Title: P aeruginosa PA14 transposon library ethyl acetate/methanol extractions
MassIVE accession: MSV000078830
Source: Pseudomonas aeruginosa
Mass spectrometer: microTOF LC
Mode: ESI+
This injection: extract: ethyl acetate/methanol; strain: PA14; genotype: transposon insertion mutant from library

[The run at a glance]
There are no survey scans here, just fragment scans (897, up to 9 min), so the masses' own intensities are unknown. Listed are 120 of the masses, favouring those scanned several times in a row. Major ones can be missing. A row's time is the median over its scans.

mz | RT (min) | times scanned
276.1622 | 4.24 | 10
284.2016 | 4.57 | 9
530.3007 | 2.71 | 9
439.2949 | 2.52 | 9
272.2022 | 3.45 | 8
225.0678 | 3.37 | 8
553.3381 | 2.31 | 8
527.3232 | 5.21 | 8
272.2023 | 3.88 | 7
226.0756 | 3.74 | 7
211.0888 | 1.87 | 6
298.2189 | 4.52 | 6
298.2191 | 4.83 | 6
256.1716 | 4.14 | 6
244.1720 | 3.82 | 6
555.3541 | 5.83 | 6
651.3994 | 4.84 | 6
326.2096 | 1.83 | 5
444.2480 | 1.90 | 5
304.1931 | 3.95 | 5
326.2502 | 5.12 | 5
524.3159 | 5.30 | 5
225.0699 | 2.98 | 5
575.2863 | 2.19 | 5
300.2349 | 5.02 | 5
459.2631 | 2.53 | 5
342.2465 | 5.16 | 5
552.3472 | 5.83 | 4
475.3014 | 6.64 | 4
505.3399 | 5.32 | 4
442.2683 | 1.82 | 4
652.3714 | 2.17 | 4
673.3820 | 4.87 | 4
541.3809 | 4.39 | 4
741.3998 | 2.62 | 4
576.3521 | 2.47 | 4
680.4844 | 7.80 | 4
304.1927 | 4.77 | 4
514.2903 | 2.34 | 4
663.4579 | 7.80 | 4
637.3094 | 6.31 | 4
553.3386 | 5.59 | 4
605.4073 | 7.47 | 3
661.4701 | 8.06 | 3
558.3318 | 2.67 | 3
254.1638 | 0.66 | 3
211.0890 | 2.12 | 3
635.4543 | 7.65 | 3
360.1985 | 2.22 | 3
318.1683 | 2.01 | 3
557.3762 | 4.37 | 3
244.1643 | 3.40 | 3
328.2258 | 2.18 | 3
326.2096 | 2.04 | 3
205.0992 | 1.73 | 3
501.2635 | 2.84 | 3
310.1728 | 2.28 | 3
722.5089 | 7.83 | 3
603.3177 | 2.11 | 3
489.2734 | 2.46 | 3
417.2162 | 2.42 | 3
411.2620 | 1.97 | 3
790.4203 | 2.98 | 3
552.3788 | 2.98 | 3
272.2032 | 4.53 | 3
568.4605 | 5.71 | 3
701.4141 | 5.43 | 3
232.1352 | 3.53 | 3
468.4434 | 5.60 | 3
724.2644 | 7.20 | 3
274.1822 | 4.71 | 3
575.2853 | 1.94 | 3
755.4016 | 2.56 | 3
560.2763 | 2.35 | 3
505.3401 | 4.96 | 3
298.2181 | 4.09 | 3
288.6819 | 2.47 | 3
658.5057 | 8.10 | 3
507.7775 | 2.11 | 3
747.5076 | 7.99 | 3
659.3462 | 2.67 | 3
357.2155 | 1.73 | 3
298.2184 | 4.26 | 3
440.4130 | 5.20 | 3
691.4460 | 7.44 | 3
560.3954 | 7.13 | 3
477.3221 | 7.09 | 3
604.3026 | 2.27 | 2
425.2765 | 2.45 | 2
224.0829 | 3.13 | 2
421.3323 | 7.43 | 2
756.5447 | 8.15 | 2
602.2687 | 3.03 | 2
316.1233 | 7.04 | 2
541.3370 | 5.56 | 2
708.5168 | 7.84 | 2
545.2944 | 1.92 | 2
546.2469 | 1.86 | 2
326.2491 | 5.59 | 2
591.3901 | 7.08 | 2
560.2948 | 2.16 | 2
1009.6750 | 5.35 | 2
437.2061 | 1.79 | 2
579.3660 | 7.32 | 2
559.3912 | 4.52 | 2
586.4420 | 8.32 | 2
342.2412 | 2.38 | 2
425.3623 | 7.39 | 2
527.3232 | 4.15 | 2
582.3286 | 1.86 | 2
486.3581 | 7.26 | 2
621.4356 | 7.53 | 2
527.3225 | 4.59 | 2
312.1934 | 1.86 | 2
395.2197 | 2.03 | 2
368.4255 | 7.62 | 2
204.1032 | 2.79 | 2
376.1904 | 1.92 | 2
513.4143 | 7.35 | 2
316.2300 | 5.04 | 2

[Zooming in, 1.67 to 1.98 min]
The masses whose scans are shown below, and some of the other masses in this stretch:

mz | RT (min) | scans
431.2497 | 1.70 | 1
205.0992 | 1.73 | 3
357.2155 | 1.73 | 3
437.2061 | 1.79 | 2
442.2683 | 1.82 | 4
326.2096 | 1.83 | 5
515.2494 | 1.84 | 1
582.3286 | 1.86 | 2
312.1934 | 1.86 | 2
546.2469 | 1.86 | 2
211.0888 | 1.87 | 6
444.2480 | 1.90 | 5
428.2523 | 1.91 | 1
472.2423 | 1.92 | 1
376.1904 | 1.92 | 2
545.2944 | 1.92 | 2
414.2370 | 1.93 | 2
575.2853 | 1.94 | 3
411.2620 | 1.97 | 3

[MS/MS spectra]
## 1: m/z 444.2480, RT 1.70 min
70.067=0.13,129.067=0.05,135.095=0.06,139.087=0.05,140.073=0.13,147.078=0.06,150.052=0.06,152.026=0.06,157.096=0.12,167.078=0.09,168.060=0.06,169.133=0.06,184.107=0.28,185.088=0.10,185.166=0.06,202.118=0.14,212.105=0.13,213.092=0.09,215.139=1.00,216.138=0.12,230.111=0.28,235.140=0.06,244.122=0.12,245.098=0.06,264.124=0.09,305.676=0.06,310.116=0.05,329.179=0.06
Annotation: Ion C19H34N5O7+, likely [M+H]+ of C19H33N5O7; structure open.
Annotated peaks:
m/z 329.179 C14H25N4O5+
m/z 264.124 C14H18NO4+
m/z 244.122 C12H14N5O+
m/z 235.140 C8H19N4O4+
m/z 216.138 C14H18NO+
m/z 215.139 C10H19N2O3+
m/z 213.092 C14H13O2+
m/z 202.118 C8H16N3O3+
m/z 185.166 C10H21N2O+
m/z 184.107 C8H14N3O2+
m/z 169.133 C9H17N2O+
m/z 168.060 C3H10N3O5+
m/z 157.096 C7H13N2O2+
m/z 147.078 C5H11N2O3+
m/z 139.087 C7H11N2O+
m/z 129.067 C5H9N2O2+
m/z 70.067 C4H8N+
Chance of each structure for C19H33N5O7 [M+H]+:
CC(C)C(NC(=O)C1CCCN1C(=O)C(NC(=O)C(N)CCC(N)=O)C(C)O)C(=O)O (in silico) (16%)
something else (84%)

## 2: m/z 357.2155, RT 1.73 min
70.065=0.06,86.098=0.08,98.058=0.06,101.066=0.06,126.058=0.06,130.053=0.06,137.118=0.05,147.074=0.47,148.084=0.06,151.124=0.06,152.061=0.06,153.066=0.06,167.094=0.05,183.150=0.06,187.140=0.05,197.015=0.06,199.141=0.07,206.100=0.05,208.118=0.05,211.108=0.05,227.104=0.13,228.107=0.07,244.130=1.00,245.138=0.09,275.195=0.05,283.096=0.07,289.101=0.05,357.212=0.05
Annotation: Tentatively Ile-Pro-Gln, CCC(C)C(N)C(=O)N1CCCC1C(=O)NC(CCC(N)=O)C(=O)O or a related isomer (C16H28N4O5, [M+H]+).
Annotated peaks:
m/z 357.212 C16H29N4O5+ precursor
m/z 275.195 C13H27N2O4+ (C3H2N2O lost)
m/z 211.108 C10H15N2O3+
m/z 208.118 C8H18NO5+
m/z 183.150 C10H19N2O+
m/z 153.066 C7H9N2O2+
m/z 151.124 C9H15N2+
m/z 86.098 C5H12N+
m/z 70.065 C4H8N+
Chance of each structure for C16H28N4O5 [M+H]+:
Ile-Pro-Gln, CCC(C)C(N)C(=O)N1CCCC1C(=O)NC(CCC(N)=O)C(=O)O (38%)
Leu-Pro-Gln, CC(C)CC(N)C(=O)N1CCCC1C(=O)NC(CCC(N)=O)C(=O)O (20%)
something else (42%)

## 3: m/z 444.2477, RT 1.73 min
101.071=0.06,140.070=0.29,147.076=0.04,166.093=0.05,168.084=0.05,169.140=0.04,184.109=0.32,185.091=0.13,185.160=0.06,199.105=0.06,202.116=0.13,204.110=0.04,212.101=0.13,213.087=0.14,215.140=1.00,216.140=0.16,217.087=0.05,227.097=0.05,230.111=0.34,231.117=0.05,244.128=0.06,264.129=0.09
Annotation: Ion C19H34N5O7+, likely [M+H]+ of C19H33N5O7; structure open.
Annotated peaks:
m/z 264.129 C8H18N5O5+
m/z 244.128 C10H18N3O4+
m/z 227.097 C5H15N4O6+
m/z 217.087 C13H13O3+
m/z 216.140 C14H18NO+
m/z 215.140 C10H19N2O3+
m/z 213.087 C9H13N2O4+
m/z 204.110 C6H14N5O3+
m/z 199.105 C4H15N4O5+
m/z 185.091 C8H13N2O3+
m/z 184.109 C8H14N3O2+
m/z 147.076 C5H11N2O3+
m/z 140.070 C7H10NO2+
m/z 101.071 C4H9N2O+
Chance of each structure for C19H33N5O7 [M+H]+:
CC(C)C(NC(=O)C1CCCN1C(=O)C(NC(=O)C(N)CCC(N)=O)C(C)O)C(=O)O (in silico) (14%)
CC(C)C(NC(=O)C1CCCN1C(=O)C(CCC(N)=O)NC(=O)C(N)C(C)O)C(=O)O (in silico) (3%)
something else (83%)

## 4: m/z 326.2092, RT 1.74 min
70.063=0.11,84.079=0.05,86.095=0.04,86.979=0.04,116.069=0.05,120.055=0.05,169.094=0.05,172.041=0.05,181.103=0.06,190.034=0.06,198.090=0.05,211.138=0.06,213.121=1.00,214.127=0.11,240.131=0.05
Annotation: Tentatively Ile-Pro-Pro, CCC(C)C(N)C(=O)N1CCCC1C(=O)N1CCCC1C(=O)O or a related isomer (C16H27N3O4, [M+H]+). Likely class: Polypeptides.
Annotated peaks:
m/z 213.121 C10H17N2O3+
m/z 198.090 C13H12NO+
m/z 181.103 C14H13+
m/z 172.041 C10H6NO2+
m/z 120.055 C6H6N3+
m/z 116.069 C5H10NO2+
m/z 86.095 C5H12N+
Chance of each structure for C16H27N3O4 [M+H]+:
Ile-Pro-Pro, CCC(C)C(N)C(=O)N1CCCC1C(=O)N1CCCC1C(=O)O (34%)
Leu-Pro-Pro, CC(C)CC(N)C(=O)N1CCCC1C(=O)N1CCCC1C(=O)O (30%)
something else (36%)

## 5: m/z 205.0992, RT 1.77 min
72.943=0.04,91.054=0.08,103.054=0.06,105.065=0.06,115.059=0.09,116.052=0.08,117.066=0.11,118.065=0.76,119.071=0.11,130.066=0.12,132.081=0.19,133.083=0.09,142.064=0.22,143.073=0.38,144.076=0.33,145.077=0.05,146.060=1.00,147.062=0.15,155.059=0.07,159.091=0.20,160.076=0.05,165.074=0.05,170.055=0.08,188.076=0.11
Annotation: [M+H]+ of C11H12N2O2, probably Tryptophan, NC(Cc1c[nH]c2ccccc12)C(=O)O. Likely class: Indoles and derivatives.
Annotated peaks:
m/z 160.076 C10H10NO+ (CH3NO lost)
m/z 159.091 C10H11N2+ tryptophan immonium
m/z 155.059 C10H7N2+
m/z 146.060 C9H8NO+ (C2H5NO lost)
m/z 142.064 C10H8N+ (CH5NO2 lost)
m/z 132.081 C9H10N+ from *Cc1c[nH]c2ccccc12
m/z 130.066 C9H8N+ indolylmethyl (quinolinium)
m/z 118.065 C8H8N+ from *c1c[nH]c2ccccc12
m/z 117.066 C4H9N2O2+ (C7H4 lost)
m/z 105.065 C3H9N2O2+
m/z 103.054 C8H7+
m/z 91.054 C7H7+
Chance of each structure for C11H12N2O2 [M+H]+:
Tryptophan, NC(Cc1c[nH]c2ccccc12)C(=O)O (70%)
something else (30%)

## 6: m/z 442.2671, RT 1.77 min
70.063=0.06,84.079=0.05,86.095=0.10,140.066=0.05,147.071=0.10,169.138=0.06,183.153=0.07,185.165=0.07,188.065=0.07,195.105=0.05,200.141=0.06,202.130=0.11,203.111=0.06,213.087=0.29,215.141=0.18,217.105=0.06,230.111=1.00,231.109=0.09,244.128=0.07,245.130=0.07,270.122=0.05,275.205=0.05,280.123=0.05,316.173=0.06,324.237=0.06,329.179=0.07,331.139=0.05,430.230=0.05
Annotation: Ion C20H36N5O6+, likely [M+H]+ of C20H35N5O6; structure open. A better scan would help confirm this.
Annotated peaks:
m/z 329.179 C14H25N4O5+
m/z 316.173 C15H26NO6+
m/z 280.123 C8H18N5O6+
m/z 275.205 C12H27N4O3+
m/z 270.122 C10H16N5O4+
m/z 231.109 C8H15N4O4+
m/z 213.087 C9H13N2O4+
m/z 202.130 C7H16N5O2+
m/z 188.065 C6H10N3O4+
m/z 185.165 C10H21N2O+
m/z 86.095 C5H12N+
m/z 84.079 C5H10N+
m/z 70.063 C4H8N+
Chance of each structure for C20H35N5O6 [M+H]+:
CCC(C)C(N)C(=O)NC(C(=O)N1CCCC1C(=O)NC(CC(N)=O)C(=O)O)C(C)C (in silico) (8%)
CC(C)CC(N)C(=O)NC(C(=O)N1CCCC1C(=O)NC(CC(N)=O)C(=O)O)C(C)C (in silico) (4%)
something else (88%)

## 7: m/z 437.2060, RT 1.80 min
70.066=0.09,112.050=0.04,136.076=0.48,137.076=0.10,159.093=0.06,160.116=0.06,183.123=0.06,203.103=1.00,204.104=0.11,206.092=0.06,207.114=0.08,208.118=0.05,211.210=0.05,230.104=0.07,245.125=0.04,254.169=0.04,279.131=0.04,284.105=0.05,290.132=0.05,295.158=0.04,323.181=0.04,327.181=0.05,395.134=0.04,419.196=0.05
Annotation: Ion C20H29N4O7+, likely [M+H]+ of C20H28N4O7; structure open. Likely class: Polypeptides. A better scan would help confirm this.
Annotated peaks:
m/z 419.196 C20H27N4O6+ (H2O lost)
m/z 245.125 C9H17N4O4+
m/z 230.104 C10H16NO5+
m/z 208.118 C8H18NO5+
m/z 207.114 C11H15N2O2+
m/z 206.092 C10H12N3O2+
m/z 203.103 C8H15N2O4+
m/z 183.123 C8H15N4O+
m/z 159.093 C10H11N2+
m/z 136.076 C8H10NO+
m/z 112.050 C4H6N3O+
m/z 70.066 C4H8N+
Chance of each structure for C20H28N4O7 [M+H]+:
CC(NC(=O)C(N)Cc1ccc(O)cc1)C(=O)N1CCCC1C(=O)NC(CO)C(=O)O (in silico) (8%)
CC(N)C(=O)NC(Cc1ccc(O)cc1)C(=O)N1CCCC1C(=O)NC(CO)C(=O)O (in silico) (5%)
something else (87%)

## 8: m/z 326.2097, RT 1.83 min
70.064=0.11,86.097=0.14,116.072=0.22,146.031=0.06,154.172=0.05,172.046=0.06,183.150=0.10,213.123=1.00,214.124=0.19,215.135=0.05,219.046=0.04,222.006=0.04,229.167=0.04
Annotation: Best ion formula, uncertain: C16H28N3O4+. A better scan would help confirm this.
Annotated peaks:
m/z 213.123 C10H17N2O3+
m/z 183.150 C10H19N2O+
m/z 116.072 C5H10NO2+
m/z 86.097 C5H12N+
m/z 70.064 C4H8N+
Chance of each structure for C16H27N3O4 [M+H]+:
Ile-Pro-Pro, CCC(C)C(N)C(=O)N1CCCC1C(=O)N1CCCC1C(=O)O (22%)
Leu-Pro-Pro, CC(C)CC(N)C(=O)N1CCCC1C(=O)N1CCCC1C(=O)O (21%)
something else (57%)

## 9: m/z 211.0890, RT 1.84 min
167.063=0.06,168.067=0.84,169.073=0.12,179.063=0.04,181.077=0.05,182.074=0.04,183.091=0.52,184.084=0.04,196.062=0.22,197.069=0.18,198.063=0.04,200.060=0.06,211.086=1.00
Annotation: [M+H]+ of C13H10N2O, probably Pyocyanin, C[n+]1c2ccccc2nc2c([O-])cccc21. Likely class: Diazanaphthalenes.
Annotated peaks:
m/z 211.086 C13H11N2O+ precursor
m/z 197.069 C12H9N2O+ (CH2 lost)
m/z 183.091 C12H11N2+ (CO lost)
m/z 181.077 C12H9N2+ (CH2O lost)
Chance of each structure for C13H10N2O [M+H]+:
Pyocyanin, C[n+]1c2ccccc2nc2c([O-])cccc21 (87%)
something else (13%)

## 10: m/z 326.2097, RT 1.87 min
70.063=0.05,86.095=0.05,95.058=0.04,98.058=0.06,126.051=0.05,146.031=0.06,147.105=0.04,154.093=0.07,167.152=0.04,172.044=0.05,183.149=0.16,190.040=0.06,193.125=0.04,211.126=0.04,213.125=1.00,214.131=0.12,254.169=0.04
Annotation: Best ion formula, uncertain: C16H28N3O4+. A better scan would help confirm this.
Annotated peaks:
m/z 183.149 C10H19N2O+
m/z 86.095 C5H12N+
m/z 70.063 C4H8N+
Chance of each structure for C16H27N3O4 [M+H]+:
Ile-Pro-Pro, CCC(C)C(N)C(=O)N1CCCC1C(=O)N1CCCC1C(=O)O (22%)
Leu-Pro-Pro, CC(C)CC(N)C(=O)N1CCCC1C(=O)N1CCCC1C(=O)O (21%)
something else (57%)

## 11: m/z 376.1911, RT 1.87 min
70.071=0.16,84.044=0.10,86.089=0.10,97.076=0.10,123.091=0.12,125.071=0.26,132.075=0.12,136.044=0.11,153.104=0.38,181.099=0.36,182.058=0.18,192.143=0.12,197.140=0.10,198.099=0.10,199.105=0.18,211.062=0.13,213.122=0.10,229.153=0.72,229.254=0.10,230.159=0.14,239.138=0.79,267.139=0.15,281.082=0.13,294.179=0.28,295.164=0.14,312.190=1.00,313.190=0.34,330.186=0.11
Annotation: Best ion formula, uncertain: C19H26N3O5+. A better scan would help confirm this.
Annotated peaks:
m/z 295.164 C15H23N2O4+ (C4H3NO lost)
m/z 294.179 C15H24N3O3+ (C4H2O2 lost)
m/z 267.139 C18H19O2+
m/z 239.138 C12H19N2O3+
m/z 229.153 C11H21N2O3+
m/z 213.122 C10H17N2O3+
m/z 211.062 C10H11O5+
m/z 182.058 C12H8NO+
m/z 125.071 C6H9N2O+
m/z 123.091 C7H11N2+
m/z 97.076 C5H9N2+
m/z 84.044 C4H6NO+
Chance of each structure for C19H25N3O5 [M+H]+:
Pro-Tyr-Pro, O=C(NC(Cc1ccc(O)cc1)C(=O)N1CCCC1C(=O)O)C1CCCN1 (24%)
something else (76%)

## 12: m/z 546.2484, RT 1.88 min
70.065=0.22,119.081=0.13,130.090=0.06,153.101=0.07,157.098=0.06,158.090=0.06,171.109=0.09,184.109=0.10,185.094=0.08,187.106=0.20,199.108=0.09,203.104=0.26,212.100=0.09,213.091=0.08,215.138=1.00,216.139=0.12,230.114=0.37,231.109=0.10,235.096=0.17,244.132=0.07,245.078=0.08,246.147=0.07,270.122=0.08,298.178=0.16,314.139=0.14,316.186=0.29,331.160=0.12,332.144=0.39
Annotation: Ion C22H36N5O11+, likely [M+H]+ of C22H35N5O11; structure open. Likely class: Polypeptides. A better scan would help confirm this.
Annotated peaks:
m/z 245.078 C9H13N2O6+
m/z 231.109 C8H15N4O4+
m/z 230.114 C9H16N3O4+
m/z 215.138 C10H19N2O3+
m/z 213.091 C14H13O2+
m/z 203.104 C8H15N2O4+
m/z 199.108 C9H15N2O3+
m/z 184.109 C8H14N3O2+
m/z 157.098 C7H13N2O2+
m/z 119.081 C4H11N2O2+
m/z 70.065 C4H8N+
Chance of each structure for C22H35N5O11 [M+H]+:
CC(C)C(NC(=O)C(N)CC(=O)O)C(=O)N1CCCC1C(=O)NC(CO)C(=O)NC(CCC(=O)O)C(=O)O (in silico) (19%)
something else (81%)

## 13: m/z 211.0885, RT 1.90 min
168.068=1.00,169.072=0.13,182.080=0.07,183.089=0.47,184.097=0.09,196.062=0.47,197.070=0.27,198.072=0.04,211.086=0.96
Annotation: [M+H]+ of C13H10N2O, probably Pyocyanin, C[n+]1c2ccccc2nc2c([O-])cccc21. Likely class: Diazanaphthalenes.
Annotated peaks:
m/z 211.086 C13H11N2O+ precursor
m/z 197.070 C12H9N2O+ (CH2 lost)
Chance of each structure for C13H10N2O [M+H]+:
Pyocyanin, C[n+]1c2ccccc2nc2c([O-])cccc21 (89%)
something else (11%)

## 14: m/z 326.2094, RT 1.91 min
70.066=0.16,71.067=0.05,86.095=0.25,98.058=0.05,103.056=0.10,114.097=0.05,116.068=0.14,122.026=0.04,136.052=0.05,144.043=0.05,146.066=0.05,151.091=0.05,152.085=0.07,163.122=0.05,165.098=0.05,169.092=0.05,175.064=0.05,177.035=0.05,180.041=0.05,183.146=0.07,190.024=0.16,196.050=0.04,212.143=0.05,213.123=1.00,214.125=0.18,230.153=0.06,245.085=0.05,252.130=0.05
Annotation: Best ion formula, uncertain: C16H28N3O4+.
Annotated peaks:
m/z 213.123 C10H17N2O3+
m/z 212.143 C15H18N+
m/z 163.122 C10H15N2+
m/z 144.043 C9H6NO+
m/z 103.056 C8H7+
m/z 98.058 C5H8NO+
m/z 86.095 C5H12N+
m/z 70.066 C4H8N+
Chance of each structure for C16H27N3O4 [M+H]+:
Ile-Pro-Pro, CCC(C)C(N)C(=O)N1CCCC1C(=O)N1CCCC1C(=O)O (31%)
Leu-Pro-Pro, CC(C)CC(N)C(=O)N1CCCC1C(=O)N1CCCC1C(=O)O (25%)
something else (44%)

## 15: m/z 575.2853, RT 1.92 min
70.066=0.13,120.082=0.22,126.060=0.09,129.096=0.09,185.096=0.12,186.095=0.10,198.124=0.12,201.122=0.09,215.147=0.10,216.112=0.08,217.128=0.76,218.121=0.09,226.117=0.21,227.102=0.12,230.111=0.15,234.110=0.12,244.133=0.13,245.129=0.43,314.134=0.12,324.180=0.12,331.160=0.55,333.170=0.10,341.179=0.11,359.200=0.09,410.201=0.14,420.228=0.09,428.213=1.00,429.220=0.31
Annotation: Tentatively NC(=O)CCC(NC(=O)C1CCCN1C(=O)C1CCCN1C(=O)C(N)Cc1ccccc1)C(=O)NC(CO)C(=O)O or a related isomer (C27H38N6O8, [M+H]+). Likely class: Polypeptides. A better scan would help confirm this.
Annotated peaks:
m/z 245.129 C14H17N2O2+
m/z 244.133 C15H18NO2+
m/z 234.110 C8H16N3O5+
m/z 226.117 C10H16N3O3+
m/z 217.128 C8H17N4O3+
m/z 216.112 C12H14N3O+
m/z 198.124 C9H16N3O2+
m/z 185.096 C13H13O+
m/z 120.082 C8H10N+
m/z 70.066 C4H8N+

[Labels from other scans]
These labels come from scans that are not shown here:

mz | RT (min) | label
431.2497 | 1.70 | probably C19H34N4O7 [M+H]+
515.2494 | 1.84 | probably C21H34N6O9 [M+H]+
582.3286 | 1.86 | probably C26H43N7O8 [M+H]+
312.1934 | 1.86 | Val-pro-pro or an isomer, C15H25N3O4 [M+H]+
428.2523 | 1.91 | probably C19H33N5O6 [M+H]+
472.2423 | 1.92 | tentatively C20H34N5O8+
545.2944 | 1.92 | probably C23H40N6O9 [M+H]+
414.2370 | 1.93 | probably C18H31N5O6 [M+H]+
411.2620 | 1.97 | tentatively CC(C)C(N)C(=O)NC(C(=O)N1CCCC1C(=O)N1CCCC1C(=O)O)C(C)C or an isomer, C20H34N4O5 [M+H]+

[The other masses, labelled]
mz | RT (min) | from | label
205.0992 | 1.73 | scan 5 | likely Tryptophan, C11H12N2O2 [M+H]+
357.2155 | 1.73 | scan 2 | tentatively Ile-Pro-Gln or an isomer, C16H28N4O5 [M+H]+
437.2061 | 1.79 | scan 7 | probably C20H28N4O7 [M+H]+
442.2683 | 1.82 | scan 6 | probably C20H35N5O6 [M+H]+
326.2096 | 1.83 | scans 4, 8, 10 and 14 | tentatively Ile-Pro-Pro or an isomer, C16H27N3O4 [M+H]+
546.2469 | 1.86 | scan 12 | probably C22H35N5O11 [M+H]+
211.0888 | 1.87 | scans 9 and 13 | likely Pyocyanin, C13H10N2O [M+H]+
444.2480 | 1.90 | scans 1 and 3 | probably C19H33N5O7 [M+H]+
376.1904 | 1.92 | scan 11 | tentatively C19H26N3O5+
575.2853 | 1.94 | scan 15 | tentatively NC(=O)CCC(NC(=O)C1CCCN1C(=O)C1CCCN1C(=O)C(N)Cc1ccccc1)C(=O)NC(CO)C(=O)O or an isomer, C27H38N6O8 [M+H]+